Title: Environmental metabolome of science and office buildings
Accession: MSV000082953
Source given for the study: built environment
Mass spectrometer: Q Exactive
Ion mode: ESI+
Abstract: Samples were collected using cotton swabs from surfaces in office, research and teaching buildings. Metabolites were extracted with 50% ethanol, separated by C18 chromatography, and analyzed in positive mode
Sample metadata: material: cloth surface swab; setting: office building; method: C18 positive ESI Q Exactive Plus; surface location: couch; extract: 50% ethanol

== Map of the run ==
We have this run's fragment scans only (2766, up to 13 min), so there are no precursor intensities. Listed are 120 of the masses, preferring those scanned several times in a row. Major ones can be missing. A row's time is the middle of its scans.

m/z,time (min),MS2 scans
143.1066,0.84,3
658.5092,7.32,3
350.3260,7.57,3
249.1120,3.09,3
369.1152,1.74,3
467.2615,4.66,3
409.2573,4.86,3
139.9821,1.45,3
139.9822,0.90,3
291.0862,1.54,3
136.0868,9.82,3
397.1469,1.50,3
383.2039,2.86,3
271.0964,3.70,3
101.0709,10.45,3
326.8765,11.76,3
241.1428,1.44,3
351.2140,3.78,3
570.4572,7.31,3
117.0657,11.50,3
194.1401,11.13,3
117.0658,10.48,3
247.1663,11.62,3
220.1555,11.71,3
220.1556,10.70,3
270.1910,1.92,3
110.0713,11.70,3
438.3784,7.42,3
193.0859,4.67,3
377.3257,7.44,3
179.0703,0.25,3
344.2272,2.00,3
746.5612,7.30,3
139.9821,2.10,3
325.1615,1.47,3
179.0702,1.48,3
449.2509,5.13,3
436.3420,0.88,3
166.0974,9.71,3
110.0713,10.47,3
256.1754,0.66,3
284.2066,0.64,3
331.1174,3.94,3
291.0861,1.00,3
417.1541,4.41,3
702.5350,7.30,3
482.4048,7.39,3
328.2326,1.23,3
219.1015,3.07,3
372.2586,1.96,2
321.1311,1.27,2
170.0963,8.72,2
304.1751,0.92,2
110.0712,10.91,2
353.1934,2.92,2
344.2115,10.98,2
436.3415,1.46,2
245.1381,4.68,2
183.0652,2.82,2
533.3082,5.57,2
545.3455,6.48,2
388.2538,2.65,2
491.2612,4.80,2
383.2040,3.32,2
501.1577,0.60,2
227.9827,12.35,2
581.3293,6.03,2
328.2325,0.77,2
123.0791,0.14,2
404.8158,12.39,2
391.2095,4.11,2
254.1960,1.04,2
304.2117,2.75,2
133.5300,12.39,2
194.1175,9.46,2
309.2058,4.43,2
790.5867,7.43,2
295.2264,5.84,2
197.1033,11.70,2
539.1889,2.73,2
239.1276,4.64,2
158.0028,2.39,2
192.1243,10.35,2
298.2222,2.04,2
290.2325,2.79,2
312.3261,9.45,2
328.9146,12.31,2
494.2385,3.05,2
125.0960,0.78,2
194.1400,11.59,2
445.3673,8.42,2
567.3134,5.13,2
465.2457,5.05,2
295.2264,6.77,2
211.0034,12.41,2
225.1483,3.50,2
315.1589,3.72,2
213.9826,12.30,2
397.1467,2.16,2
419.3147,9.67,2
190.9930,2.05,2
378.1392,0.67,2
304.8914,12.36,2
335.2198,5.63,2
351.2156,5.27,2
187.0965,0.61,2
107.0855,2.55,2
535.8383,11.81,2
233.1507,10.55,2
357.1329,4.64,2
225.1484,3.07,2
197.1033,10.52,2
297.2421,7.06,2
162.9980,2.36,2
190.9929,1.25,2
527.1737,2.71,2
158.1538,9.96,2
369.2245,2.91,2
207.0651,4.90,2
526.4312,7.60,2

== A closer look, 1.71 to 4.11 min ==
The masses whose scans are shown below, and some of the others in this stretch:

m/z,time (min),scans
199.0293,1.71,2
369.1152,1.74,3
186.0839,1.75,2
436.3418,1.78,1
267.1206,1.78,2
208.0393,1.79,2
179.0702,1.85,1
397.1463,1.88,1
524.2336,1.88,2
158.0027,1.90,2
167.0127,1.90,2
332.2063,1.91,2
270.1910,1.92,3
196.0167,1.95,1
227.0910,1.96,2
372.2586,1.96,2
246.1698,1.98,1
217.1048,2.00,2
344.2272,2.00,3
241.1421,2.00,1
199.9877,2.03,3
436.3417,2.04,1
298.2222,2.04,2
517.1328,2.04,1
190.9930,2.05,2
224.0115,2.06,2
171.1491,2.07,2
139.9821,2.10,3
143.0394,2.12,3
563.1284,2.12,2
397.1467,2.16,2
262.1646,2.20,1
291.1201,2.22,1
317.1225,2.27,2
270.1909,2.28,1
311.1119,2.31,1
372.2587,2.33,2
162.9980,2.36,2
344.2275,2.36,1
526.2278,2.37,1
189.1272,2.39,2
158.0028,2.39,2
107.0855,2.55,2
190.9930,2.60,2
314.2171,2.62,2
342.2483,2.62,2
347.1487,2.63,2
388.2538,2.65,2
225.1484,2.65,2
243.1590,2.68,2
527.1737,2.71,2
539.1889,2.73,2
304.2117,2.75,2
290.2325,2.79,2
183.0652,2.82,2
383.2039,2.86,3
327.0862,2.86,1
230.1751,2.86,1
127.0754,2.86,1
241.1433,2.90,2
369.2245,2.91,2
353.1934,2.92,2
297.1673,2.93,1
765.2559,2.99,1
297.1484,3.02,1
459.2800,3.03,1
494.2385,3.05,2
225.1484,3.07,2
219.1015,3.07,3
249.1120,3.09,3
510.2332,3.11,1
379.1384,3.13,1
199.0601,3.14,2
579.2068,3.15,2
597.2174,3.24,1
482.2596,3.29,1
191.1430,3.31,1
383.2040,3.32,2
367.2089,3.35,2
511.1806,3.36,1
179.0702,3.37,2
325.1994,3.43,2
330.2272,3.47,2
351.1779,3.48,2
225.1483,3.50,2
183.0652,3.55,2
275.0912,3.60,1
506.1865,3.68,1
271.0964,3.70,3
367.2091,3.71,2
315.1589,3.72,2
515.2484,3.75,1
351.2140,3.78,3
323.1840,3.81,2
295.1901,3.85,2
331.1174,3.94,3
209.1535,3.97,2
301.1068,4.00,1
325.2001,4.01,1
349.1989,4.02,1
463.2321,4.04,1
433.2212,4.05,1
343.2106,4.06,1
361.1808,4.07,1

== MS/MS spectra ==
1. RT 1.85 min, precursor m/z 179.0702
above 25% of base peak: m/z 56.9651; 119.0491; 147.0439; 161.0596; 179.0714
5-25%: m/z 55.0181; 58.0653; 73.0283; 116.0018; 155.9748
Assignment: Composition C10H11O3+; not identified further. This scan alone may not settle the call.
Fragment ions: m/z 55.0181 C3H3O+; m/z 73.0283 C3H5O2+; m/z 119.0491 C8H7O+ loss of C2H4O2; m/z 147.0439 C9H7O2+ loss of CH4O; m/z 161.0596 C10H9O2+ loss of H2O; m/z 179.0714 precursor
Structure candidates for C10H10O3 [M+H]+, most likely first: 0.23 Methyl 4-hydroxycinnamate, COC(=O)C=Cc1ccc(O)cc1; 0.16 Coniferyl aldehyde, COc1cc(C=CC=O)ccc1O; 0.06 3-(3-hydroxy-4-methoxyphenyl)prop-2-enal, COc1ccc(C=CC=O)cc1O; 0.55 something else

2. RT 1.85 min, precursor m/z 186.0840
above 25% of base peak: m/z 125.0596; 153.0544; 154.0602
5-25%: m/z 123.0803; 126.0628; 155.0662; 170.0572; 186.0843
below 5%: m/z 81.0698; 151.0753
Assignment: [M+H]+ of C9H12O4; probably 3,4,5-Trimethoxyphenol, COc1cc(O)cc(OC)c1OC or a near isomer. Class: Phenols. The selected precursor is its M+1 isotope peak.

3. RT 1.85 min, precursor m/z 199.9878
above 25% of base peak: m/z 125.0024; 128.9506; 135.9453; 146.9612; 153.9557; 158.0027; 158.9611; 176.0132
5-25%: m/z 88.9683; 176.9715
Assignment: Reads as iron adduct ion (FeC5H8N2O3+).

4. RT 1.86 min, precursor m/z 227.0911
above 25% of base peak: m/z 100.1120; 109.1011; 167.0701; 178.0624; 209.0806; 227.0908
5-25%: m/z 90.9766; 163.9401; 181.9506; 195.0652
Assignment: Ion C11H15O5+, likely [M+H]+ of C11H14O5; structure open.
Fragment ions: m/z 109.1011 C8H13+; m/z 167.0701 C9H11O3+ loss of C2H4O2; m/z 178.0624 C10H10O3+•; m/z 195.0652 C10H11O4+ loss of CH4O; m/z 209.0806 C11H13O4+ loss of H2O; m/z 227.0908 precursor

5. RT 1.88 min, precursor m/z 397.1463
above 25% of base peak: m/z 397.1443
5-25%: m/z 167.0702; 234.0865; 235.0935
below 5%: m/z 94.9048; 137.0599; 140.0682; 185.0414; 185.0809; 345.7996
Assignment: Tentatively Dihydrosyringin, COc1cc(CCCO)cc(OC)c1OC1OC(CO)C(O)C(O)C1O or a related isomer (C17H26O9, [M+Na]+).
Fragment ions: m/z 137.0599 C8H9O2+; m/z 167.0702 C9H11O3+; m/z 185.0414 C6H10NaO5+; m/z 185.0809 C9H13O4+; m/z 234.0865 C11H15NaO4+•; m/z 235.0935 C11H16NaO4+; m/z 397.1443 precursor
Structure candidates for C17H26O9 [M+Na]+, most likely first: 0.41 Dihydrosyringin, COc1cc(CCCO)cc(OC)c1OC1OC(CO)C(O)C(O)C1O; 0.59 something else

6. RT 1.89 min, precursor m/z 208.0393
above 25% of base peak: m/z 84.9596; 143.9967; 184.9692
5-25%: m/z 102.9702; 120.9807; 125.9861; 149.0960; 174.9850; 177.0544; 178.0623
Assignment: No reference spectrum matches. No formula scored well.

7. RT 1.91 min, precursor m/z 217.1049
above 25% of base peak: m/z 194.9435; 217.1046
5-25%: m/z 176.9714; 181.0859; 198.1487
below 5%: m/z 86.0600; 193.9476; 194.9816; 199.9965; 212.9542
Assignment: Best ion formula, uncertain: C9H14N4NaO+. This scan alone may not settle the call.

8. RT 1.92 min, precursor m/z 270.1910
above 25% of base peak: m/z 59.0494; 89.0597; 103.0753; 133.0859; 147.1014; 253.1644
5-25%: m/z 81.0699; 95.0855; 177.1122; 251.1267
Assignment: [M+NH4]+ of C11H24O6, probably 2,5,8,11,14-Pentaoxahexadecan-16-ol, COCCOCCOCCOCCOCCO. Class: Organooxygen compounds.
Fragment ions: m/z 59.0494 C3H7O+; m/z 81.0699 C6H9+; m/z 89.0597 C4H9O2+; m/z 95.0855 C7H11+; m/z 103.0753 C5H11O2+ from *CCOCCOC; m/z 133.0859 C6H13O3+; m/z 147.1014 C7H15O3+ from *CCOCCOCCOC; m/z 177.1122 C8H17O4+; m/z 253.1644 C11H25O6+ loss of NH3
Structure candidates for C11H24O6 [M+NH4]+, most likely first: 0.87 2,5,8,11,14-Pentaoxahexadecan-16-ol, COCCOCCOCCOCCOCCO; 0.13 something else

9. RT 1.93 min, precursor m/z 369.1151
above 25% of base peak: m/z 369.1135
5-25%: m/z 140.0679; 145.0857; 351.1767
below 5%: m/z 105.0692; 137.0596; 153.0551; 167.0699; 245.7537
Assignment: Best ion formula, uncertain: C15H22NaO9+. This scan alone may not settle the call.
Fragment ions: m/z 105.0692 C8H9+; m/z 137.0596 C8H9O2+; m/z 145.0857 C7H13O3+; m/z 153.0551 C8H9O3+; m/z 167.0699 C9H11O3+; m/z 369.1135 precursor
Structure candidates for C15H22O9 [M+Na]+, most likely first: 0.09 Deutzioside, CC1=COC(OC2OC(CO)C(O)C(O)C2O)C2C3OC3C(O)C12; 0.04 CC(=O)OCC1OC(OC(C)=O)C2OC(C)(C)OC2C1OC(C)=O; 0.87 something else

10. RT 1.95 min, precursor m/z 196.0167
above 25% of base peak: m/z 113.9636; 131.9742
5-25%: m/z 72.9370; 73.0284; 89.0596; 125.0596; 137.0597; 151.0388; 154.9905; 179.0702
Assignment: Reads as iron adduct ion (FeC6H10N3O+).

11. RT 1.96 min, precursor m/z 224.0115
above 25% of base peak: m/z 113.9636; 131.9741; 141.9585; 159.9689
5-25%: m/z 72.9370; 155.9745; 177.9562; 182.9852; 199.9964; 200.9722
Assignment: Reads as iron adduct ion (FeC7H10N3O2+).

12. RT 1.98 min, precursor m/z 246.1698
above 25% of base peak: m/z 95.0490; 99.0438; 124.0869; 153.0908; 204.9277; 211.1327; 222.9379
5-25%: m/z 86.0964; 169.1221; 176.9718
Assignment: Composition C12H24NO4+; not identified further.
Fragment ions: m/z 95.0490 C6H7O+; m/z 99.0438 C5H7O2+; m/z 153.0908 C9H13O2+; m/z 169.1221 C10H17O2+ loss of C2H7NO2; m/z 211.1327 C12H19O3+ loss of H2O + NH3

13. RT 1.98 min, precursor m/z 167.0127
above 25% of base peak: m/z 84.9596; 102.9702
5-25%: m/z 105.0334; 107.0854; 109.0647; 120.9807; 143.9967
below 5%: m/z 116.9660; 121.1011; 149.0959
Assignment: Likely inorganic or metal-containing ion.

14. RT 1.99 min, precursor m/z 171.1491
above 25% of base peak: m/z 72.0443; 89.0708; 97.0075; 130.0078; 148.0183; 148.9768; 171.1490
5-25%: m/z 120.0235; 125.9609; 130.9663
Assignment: Composition C9H19N2O+; not identified further. This scan alone may not settle the call. Much of the strong signal is not assigned to this ion.

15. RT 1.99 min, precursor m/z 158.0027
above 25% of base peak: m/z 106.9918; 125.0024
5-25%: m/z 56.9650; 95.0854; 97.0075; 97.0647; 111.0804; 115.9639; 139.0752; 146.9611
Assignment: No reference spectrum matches. No formula scored well.

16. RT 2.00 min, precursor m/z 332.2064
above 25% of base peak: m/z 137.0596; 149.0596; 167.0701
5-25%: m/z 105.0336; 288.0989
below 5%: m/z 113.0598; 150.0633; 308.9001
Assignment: Ion C16H30NO6+, likely [M+NH4]+ of C16H26O6; structure open. This scan alone may not settle the call.
Fragment ions: m/z 105.0336 C7H5O+; m/z 113.0598 C6H9O2+; m/z 137.0596 C8H9O2+; m/z 149.0596 C9H9O2+; m/z 167.0701 C9H11O3+

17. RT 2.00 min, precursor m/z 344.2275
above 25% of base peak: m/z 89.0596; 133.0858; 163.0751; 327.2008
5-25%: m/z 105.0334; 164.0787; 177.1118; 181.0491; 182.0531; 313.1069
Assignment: [M+NH4]+ of C14H30O8, probably heptaethylene glycol, OCCOCCOCCOCCOCCOCCOCCO.
Fragment ions: m/z 89.0596 C4H9O2+ from *CCOCCO; m/z 105.0334 C7H5O+; m/z 133.0858 C6H13O3+ from *CCOCCOCCO; m/z 163.0751 C10H11O2+; m/z 177.1118 C8H17O4+ from *CCOCCOCCOCCO; m/z 327.2008 C14H31O8+ loss of NH3
Structure candidates for C14H30O8 [M+NH4]+, most likely first: 0.86 heptaethylene glycol, OCCOCCOCCOCCOCCOCCOCCO; 0.14 something else

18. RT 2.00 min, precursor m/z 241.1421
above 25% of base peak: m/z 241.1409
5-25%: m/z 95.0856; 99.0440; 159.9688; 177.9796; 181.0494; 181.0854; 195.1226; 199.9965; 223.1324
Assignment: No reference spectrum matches. No formula scored well. Neutral losses: H2O to 223.1324. Low-mass fragments fit 99.0440 C5H7O2+, 95.0856 C7H11+.

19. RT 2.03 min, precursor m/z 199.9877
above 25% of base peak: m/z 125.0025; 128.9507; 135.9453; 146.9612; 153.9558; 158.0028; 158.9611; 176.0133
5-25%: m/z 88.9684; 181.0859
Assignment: Reads as iron adduct ion (FeC5H8N2O3+).

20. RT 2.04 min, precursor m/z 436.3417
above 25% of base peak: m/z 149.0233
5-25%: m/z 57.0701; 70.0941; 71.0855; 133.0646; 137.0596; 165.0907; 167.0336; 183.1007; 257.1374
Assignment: Ion C26H46NO4+, likely [M+NH4]+ of C26H42O4; structure open. Class: Benzene and substituted derivatives.
Fragment ions: m/z 57.0701 C4H9+; m/z 71.0855 C5H11+; m/z 133.0646 C9H9O+; m/z 137.0596 C8H9O2+; m/z 149.0233 C8H5O3+; m/z 165.0907 C10H13O2+; m/z 167.0336 C8H7O4+; m/z 183.1007 C10H15O3+
Structure candidates for C26H42O4 [M+NH4]+, most likely first: 0.11 Dinonyl phthalate, CCCCCCCCCOC(=O)c1ccccc1C(=O)OCCCCCCCCC; 0.05 Octyl decyl phthalate, CCCCCCCCCCOC(=O)c1ccccc1C(=O)OCCCCCCCC; 0.04 1-O-heptyl 2-O-undecyl benzene-1,2-dicarboxylate, CCCCCCCCCCCOC(=O)c1ccccc1C(=O)OCCCCCCC; 0.03 bis(2-ethylheptyl) benzene-1,2-dicarboxylate, CCCCCC(CC)COC(=O)c1ccccc1C(=O)OCC(CC)CCCCC; 0.77 something else

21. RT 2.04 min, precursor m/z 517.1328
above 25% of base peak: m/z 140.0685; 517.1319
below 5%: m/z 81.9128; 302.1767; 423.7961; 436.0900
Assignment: Best ion formula, uncertain: C23H26NaO12+. This scan alone may not settle the call.

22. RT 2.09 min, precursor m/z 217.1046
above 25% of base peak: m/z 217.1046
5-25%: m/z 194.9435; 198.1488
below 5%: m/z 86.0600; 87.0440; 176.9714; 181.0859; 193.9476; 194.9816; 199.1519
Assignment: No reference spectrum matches. No formula scored well. Low-mass fragments fit 86.0600 C4H8NO+.

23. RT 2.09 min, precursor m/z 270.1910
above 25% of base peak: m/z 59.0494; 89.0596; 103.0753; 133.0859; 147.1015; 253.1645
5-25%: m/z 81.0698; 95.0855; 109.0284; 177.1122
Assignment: [M+NH4]+ of C11H24O6, probably 2,5,8,11,14-Pentaoxahexadecan-16-ol, COCCOCCOCCOCCOCCO. Class: Organooxygen compounds.
Fragment ions: m/z 59.0494 C3H7O+; m/z 81.0698 C6H9+; m/z 89.0596 C4H9O2+; m/z 95.0855 C7H11+; m/z 103.0753 C5H11O2+ from *CCOCCOC; m/z 109.0284 C6H5O2+; m/z 133.0859 C6H13O3+; m/z 147.1015 C7H15O3+ from *CCOCCOCCOC; m/z 177.1122 C8H17O4+; m/z 253.1645 C11H25O6+ loss of NH3
Structure candidates for C11H24O6 [M+NH4]+, most likely first: 0.87 2,5,8,11,14-Pentaoxahexadecan-16-ol, COCCOCCOCCOCCOCCO; 0.13 something else

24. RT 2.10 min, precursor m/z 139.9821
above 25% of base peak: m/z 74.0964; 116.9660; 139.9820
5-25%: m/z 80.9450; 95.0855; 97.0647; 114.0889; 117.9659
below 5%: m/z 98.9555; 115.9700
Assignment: Likely inorganic or metal-containing ion. This scan alone may not settle the call.

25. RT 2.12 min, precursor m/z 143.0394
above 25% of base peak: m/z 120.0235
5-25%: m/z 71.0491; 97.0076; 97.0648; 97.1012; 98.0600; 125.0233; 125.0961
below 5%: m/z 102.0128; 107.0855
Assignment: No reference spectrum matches. No formula scored well. Low-mass fragments fit 98.0600 C5H8NO+, 97.0648 C6H9O+, 71.0491 C4H7O+.

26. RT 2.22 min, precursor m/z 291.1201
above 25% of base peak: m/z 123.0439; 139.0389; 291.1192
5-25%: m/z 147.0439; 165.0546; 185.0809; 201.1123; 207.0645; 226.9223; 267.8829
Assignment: Composition C14H20NaO5+; not identified further. This ion alone may not settle the call.
Fragment ions: m/z 123.0439 C7H7O2+; m/z 139.0389 C7H7O3+; m/z 147.0439 C9H7O2+; m/z 165.0546 C9H9O3+; m/z 185.0809 C9H13O4+; m/z 201.1123 C10H17O4+ loss of C4H3NaO; m/z 207.0645 C11H11O4+; m/z 291.1192 precursor

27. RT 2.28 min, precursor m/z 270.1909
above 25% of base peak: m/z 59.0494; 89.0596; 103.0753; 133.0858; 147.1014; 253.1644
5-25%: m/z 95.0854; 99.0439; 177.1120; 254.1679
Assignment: [M+NH4]+ of C11H24O6, probably 2,5,8,11,14-Pentaoxahexadecan-16-ol, COCCOCCOCCOCCOCCO. Class: Organooxygen compounds.
Fragment ions: m/z 59.0494 C3H7O+; m/z 89.0596 C4H9O2+; m/z 95.0854 C7H11+; m/z 99.0439 C5H7O2+; m/z 103.0753 C5H11O2+ from *CCOCCOC; m/z 133.0858 C6H13O3+; m/z 147.1014 C7H15O3+ from *CCOCCOCCOC; m/z 177.1120 C8H17O4+; m/z 253.1644 C11H25O6+ loss of NH3
Structure candidates for C11H24O6 [M+NH4]+, most likely first: 0.87 2,5,8,11,14-Pentaoxahexadecan-16-ol, COCCOCCOCCOCCOCCO; 0.13 something else

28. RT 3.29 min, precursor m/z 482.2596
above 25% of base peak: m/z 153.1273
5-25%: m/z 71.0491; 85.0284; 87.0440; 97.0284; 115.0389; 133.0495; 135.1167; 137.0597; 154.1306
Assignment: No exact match. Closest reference: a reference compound, CC(O)C=CC1C(C)CC(OC2OC(COC3OCC(O)(CO)C3O)C(O)C(O)C2O)CC1(C)C ([M+NH4]+ 524.3065), shifted by -42.0470 (-C3H6). So [M+NH4]+ of C21H36O11. The formula is firmer than the structure.
Fragment ions: m/z 85.0284 C4H5O2+; m/z 87.0440 C4H7O2+; m/z 97.0284 C5H5O2+; m/z 115.0389 C5H7O3+; m/z 133.0495 C5H9O4+; m/z 135.1167 C10H15+; m/z 153.1273 C10H17O+

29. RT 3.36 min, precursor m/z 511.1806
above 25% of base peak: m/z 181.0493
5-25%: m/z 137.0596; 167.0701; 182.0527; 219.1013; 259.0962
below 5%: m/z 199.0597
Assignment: Composition C24H31O12+; not identified further. Class: Tannins.
Fragment ions: m/z 137.0596 C8H9O2+; m/z 167.0701 C9H11O3+; m/z 181.0493 C9H9O4+; m/z 199.0597 C9H11O5+; m/z 219.1013 C13H15O3+; m/z 259.0962 C15H15O4+

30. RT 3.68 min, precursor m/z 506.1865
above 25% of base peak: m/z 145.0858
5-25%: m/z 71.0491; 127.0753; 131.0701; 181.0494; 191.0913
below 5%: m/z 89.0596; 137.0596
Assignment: Ion C21H32NO13+; neutral C21H28O13, RDBE 8; structure open.
Fragment ions: m/z 71.0491 C4H7O+; m/z 89.0596 C4H9O2+; m/z 127.0753 C7H11O2+; m/z 131.0701 C6H11O3+; m/z 137.0596 C8H9O2+; m/z 145.0858 C7H13O3+; m/z 181.0494 C9H9O4+; m/z 191.0913 C8H15O5+

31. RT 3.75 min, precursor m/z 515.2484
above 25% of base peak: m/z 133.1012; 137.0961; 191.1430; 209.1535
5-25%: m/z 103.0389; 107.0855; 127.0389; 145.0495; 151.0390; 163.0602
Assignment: Composition C25H39O11+; not identified further.
Fragment ions: m/z 103.0389 C4H7O3+; m/z 107.0855 C8H11+; m/z 127.0389 C6H7O3+; m/z 133.1012 C10H13+; m/z 137.0961 C9H13O+; m/z 145.0495 C6H9O4+; m/z 151.0390 C8H7O3+; m/z 163.0602 C6H11O5+; m/z 191.1430 C13H19O+; m/z 209.1535 C13H21O2+

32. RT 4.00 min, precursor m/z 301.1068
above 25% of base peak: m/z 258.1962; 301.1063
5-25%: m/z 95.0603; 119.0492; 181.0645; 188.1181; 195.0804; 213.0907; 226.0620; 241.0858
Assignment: Composition C17H17O5+; not identified further.
Fragment ions: m/z 119.0492 C8H7O+; m/z 181.0645 C13H9O+; m/z 195.0804 C14H11O+; m/z 213.0907 C14H13O2+ loss of C3H4O3; m/z 226.0620 C14H10O3+•; m/z 241.0858 C15H13O3+ loss of C2H4O2; m/z 301.1063 precursor

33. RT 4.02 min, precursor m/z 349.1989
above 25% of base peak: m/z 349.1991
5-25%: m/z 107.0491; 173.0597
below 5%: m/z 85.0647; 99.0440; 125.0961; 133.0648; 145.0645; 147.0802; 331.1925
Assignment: Best ion formula, uncertain: C18H30NaO5+. This scan alone may not settle the call.
Fragment ions: m/z 85.0647 C5H9O+; m/z 99.0440 C5H7O2+; m/z 107.0491 C7H7O+; m/z 125.0961 C8H13O+; m/z 133.0648 C9H9O+; m/z 145.0645 C10H9O+; m/z 147.0802 C10H11O+; m/z 173.0597 C11H9O2+; m/z 349.1991 precursor

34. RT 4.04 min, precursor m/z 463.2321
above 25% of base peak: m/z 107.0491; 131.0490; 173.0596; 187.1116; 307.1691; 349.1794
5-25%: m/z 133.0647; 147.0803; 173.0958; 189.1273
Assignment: Ion C25H35O8+, likely [M+H]+ of C25H34O8; structure open.
Fragment ions: m/z 107.0491 C7H7O+; m/z 131.0490 C9H7O+; m/z 133.0647 C9H9O+; m/z 147.0803 C10H11O+; m/z 173.0596 C11H9O2+; m/z 173.0958 C12H13O+; m/z 187.1116 C13H15O+; m/z 189.1273 C13H17O+; m/z 349.1794 C23H25O3+
Structure candidates for C25H34O8 [M+H]+, most likely first: 0.10 OCC1OC(OC(CCCCc2ccc(O)cc2)CCc2ccc(O)cc2)C(O)C(O)C1O; 0.90 something else

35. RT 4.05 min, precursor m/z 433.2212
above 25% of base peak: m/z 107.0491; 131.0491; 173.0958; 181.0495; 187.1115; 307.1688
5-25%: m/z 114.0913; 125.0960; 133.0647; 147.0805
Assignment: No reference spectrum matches. No formula scored well. Low-mass fragments fit 125.0960 C8H13O+, 114.0913 C6H12NO+, 107.0491 C7H7O+.

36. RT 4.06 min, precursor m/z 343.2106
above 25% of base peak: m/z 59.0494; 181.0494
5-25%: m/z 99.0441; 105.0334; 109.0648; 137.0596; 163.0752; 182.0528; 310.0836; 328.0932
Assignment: Likely metal adduct ion.

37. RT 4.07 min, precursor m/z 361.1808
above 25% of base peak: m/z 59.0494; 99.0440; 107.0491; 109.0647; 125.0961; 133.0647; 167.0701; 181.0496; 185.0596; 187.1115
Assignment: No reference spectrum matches. Ranked ion formulas (unconfirmed): C21H26FO4+, score 0.10. Low-mass fragments fit 167.0701 C9H11O3+, 125.0961 C8H13O+, 109.0647 C7H9O+, 107.0491 C7H7O+, 99.0440 C5H7O2+, 59.0494 C3H7O+.

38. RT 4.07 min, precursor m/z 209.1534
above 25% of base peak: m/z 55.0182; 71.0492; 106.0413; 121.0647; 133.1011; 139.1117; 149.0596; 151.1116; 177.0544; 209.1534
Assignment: Ion C13H21O2+, likely [M+H]+ of C13H20O2; structure open.
Fragment ions: m/z 55.0182 C3H3O+; m/z 71.0492 C4H7O+; m/z 106.0413 C7H6O+•; m/z 121.0647 C8H9O+ loss of C5H12O; m/z 133.1011 C10H13+ loss of C3H8O2; m/z 139.1117 C9H15O+ loss of C4H6O; m/z 151.1116 C10H15O+ loss of C3H6O; m/z 209.1534 precursor

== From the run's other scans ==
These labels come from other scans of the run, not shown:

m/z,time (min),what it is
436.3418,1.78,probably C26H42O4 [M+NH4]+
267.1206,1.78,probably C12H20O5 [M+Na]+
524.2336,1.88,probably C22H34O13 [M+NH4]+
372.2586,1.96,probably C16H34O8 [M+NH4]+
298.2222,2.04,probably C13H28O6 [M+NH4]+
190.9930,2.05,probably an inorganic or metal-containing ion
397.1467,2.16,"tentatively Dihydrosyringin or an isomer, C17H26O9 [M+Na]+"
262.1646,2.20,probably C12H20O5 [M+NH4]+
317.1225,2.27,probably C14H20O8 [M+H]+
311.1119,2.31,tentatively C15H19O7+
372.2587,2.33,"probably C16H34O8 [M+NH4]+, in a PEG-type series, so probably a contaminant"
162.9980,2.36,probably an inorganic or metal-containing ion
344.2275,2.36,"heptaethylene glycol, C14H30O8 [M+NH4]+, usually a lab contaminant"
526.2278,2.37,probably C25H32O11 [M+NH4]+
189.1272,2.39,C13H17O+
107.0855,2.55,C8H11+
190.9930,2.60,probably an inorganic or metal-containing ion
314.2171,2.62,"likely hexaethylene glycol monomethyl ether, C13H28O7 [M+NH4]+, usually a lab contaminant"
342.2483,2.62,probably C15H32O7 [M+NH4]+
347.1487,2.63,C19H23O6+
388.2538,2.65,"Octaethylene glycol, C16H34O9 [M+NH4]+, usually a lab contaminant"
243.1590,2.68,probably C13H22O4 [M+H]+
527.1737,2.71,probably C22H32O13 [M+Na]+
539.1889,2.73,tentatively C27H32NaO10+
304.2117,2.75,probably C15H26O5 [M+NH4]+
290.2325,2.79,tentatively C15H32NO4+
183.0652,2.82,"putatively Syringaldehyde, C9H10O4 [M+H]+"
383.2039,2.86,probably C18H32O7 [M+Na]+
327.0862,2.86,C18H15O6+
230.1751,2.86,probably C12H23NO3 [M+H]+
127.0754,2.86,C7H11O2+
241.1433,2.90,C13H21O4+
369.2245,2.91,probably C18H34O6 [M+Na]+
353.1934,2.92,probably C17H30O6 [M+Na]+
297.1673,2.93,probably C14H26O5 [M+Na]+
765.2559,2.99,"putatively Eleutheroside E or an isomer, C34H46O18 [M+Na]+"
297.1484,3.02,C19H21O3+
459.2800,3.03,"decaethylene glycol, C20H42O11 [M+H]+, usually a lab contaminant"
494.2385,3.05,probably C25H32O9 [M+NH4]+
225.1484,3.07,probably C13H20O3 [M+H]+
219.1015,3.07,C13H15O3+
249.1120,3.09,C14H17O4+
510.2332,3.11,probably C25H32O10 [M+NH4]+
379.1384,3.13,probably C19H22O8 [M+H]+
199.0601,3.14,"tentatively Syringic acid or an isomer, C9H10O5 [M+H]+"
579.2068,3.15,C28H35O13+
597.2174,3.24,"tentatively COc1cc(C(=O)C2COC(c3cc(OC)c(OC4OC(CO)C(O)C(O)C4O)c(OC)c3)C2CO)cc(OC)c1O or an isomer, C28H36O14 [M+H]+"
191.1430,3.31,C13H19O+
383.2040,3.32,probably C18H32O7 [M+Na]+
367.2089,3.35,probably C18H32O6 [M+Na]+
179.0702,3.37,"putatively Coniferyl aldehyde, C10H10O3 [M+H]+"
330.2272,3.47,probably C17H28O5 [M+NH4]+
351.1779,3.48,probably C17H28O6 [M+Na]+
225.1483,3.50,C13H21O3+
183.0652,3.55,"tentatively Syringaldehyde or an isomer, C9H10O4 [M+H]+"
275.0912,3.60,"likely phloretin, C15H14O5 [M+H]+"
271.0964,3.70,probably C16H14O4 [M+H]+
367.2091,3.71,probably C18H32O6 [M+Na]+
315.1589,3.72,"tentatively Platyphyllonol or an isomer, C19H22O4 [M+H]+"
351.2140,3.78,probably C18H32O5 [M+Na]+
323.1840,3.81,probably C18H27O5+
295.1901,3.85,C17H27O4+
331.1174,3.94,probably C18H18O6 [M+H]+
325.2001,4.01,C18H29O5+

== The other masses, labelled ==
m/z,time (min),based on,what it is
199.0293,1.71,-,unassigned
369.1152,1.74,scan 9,tentatively C15H22NaO9+
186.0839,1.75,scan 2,perhaps an isotope peak of C9H13O4+
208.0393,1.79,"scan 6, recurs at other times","unassigned (perhaps background, or a peak's tail)"
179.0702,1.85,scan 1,probably C10H11O3+
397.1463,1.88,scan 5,"tentatively Dihydrosyringin or an isomer, C17H26O9 [M+Na]+"
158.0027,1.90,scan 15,unassigned
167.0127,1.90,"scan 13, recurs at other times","probably an inorganic or metal-containing ion (perhaps background, or a peak's tail)"
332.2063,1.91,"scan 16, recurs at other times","probably C16H26O6 [M+NH4]+ (perhaps background, or a peak's tail)"
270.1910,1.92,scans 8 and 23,"likely 2,5,8,11,14-Pentaoxahexadecan-16-ol, C11H24O6 [M+NH4]+, usually a lab contaminant"
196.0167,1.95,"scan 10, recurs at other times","probably an iron adduct ion (perhaps background, or a peak's tail)"
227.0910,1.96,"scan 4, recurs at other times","probably C11H14O5 [M+H]+ (perhaps background, or a peak's tail)"
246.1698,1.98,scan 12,C12H24NO4+
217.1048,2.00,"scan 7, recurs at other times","tentatively C9H14N4NaO+ (perhaps background, or a peak's tail)"
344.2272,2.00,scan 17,"likely heptaethylene glycol, C14H30O8 [M+NH4]+, usually a lab contaminant"
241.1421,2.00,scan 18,unassigned
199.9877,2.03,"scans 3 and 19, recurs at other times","probably an iron adduct ion (perhaps background, or a peak's tail)"
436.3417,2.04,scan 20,probably C26H42O4 [M+NH4]+
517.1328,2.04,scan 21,tentatively C23H26NaO12+
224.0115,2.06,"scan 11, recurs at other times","probably an iron adduct ion (perhaps background, or a peak's tail)"
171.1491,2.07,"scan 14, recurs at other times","probably C9H19N2O+ (the spectrum may be mixed) (perhaps background, or a peak's tail)"
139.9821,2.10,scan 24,probably an inorganic or metal-containing ion
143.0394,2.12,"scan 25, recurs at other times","unassigned (perhaps background, or a peak's tail)"
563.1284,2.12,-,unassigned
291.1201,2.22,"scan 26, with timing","probably C14H20NaO5+, though it may just be [M+K]+ of the molecule that gives 270.1909 (likely 2,5,8,11,14-Pentaoxahexadecan-16-ol), usually a lab contaminant"
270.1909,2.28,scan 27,"likely 2,5,8,11,14-Pentaoxahexadecan-16-ol, C11H24O6 [M+NH4]+, usually a lab contaminant"
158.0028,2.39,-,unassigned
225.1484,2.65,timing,probably [M+H-H2O]+ of the molecule that gives 243.1590 (C13H22O4)
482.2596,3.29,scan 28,probably C21H36O11 [M+NH4]+
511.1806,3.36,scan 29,C24H31O12+
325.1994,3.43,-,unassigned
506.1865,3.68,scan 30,C21H32NO13+
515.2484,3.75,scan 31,C25H39O11+
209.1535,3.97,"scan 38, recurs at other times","probably C13H20O2 [M+H]+ (perhaps background, or a peak's tail)"
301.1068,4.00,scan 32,C17H17O5+
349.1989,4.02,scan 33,tentatively C18H30NaO5+
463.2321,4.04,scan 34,probably C25H34O8 [M+H]+
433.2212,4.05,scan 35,unassigned
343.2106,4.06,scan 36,probably a metal adduct ion
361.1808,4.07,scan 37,unassigned

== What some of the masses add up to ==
- At 2.68 min, 2 masses probably come from one molecule, C13H22O4: 243.1590 [M+H]+ and 225.1484 [M+H-H2O]+.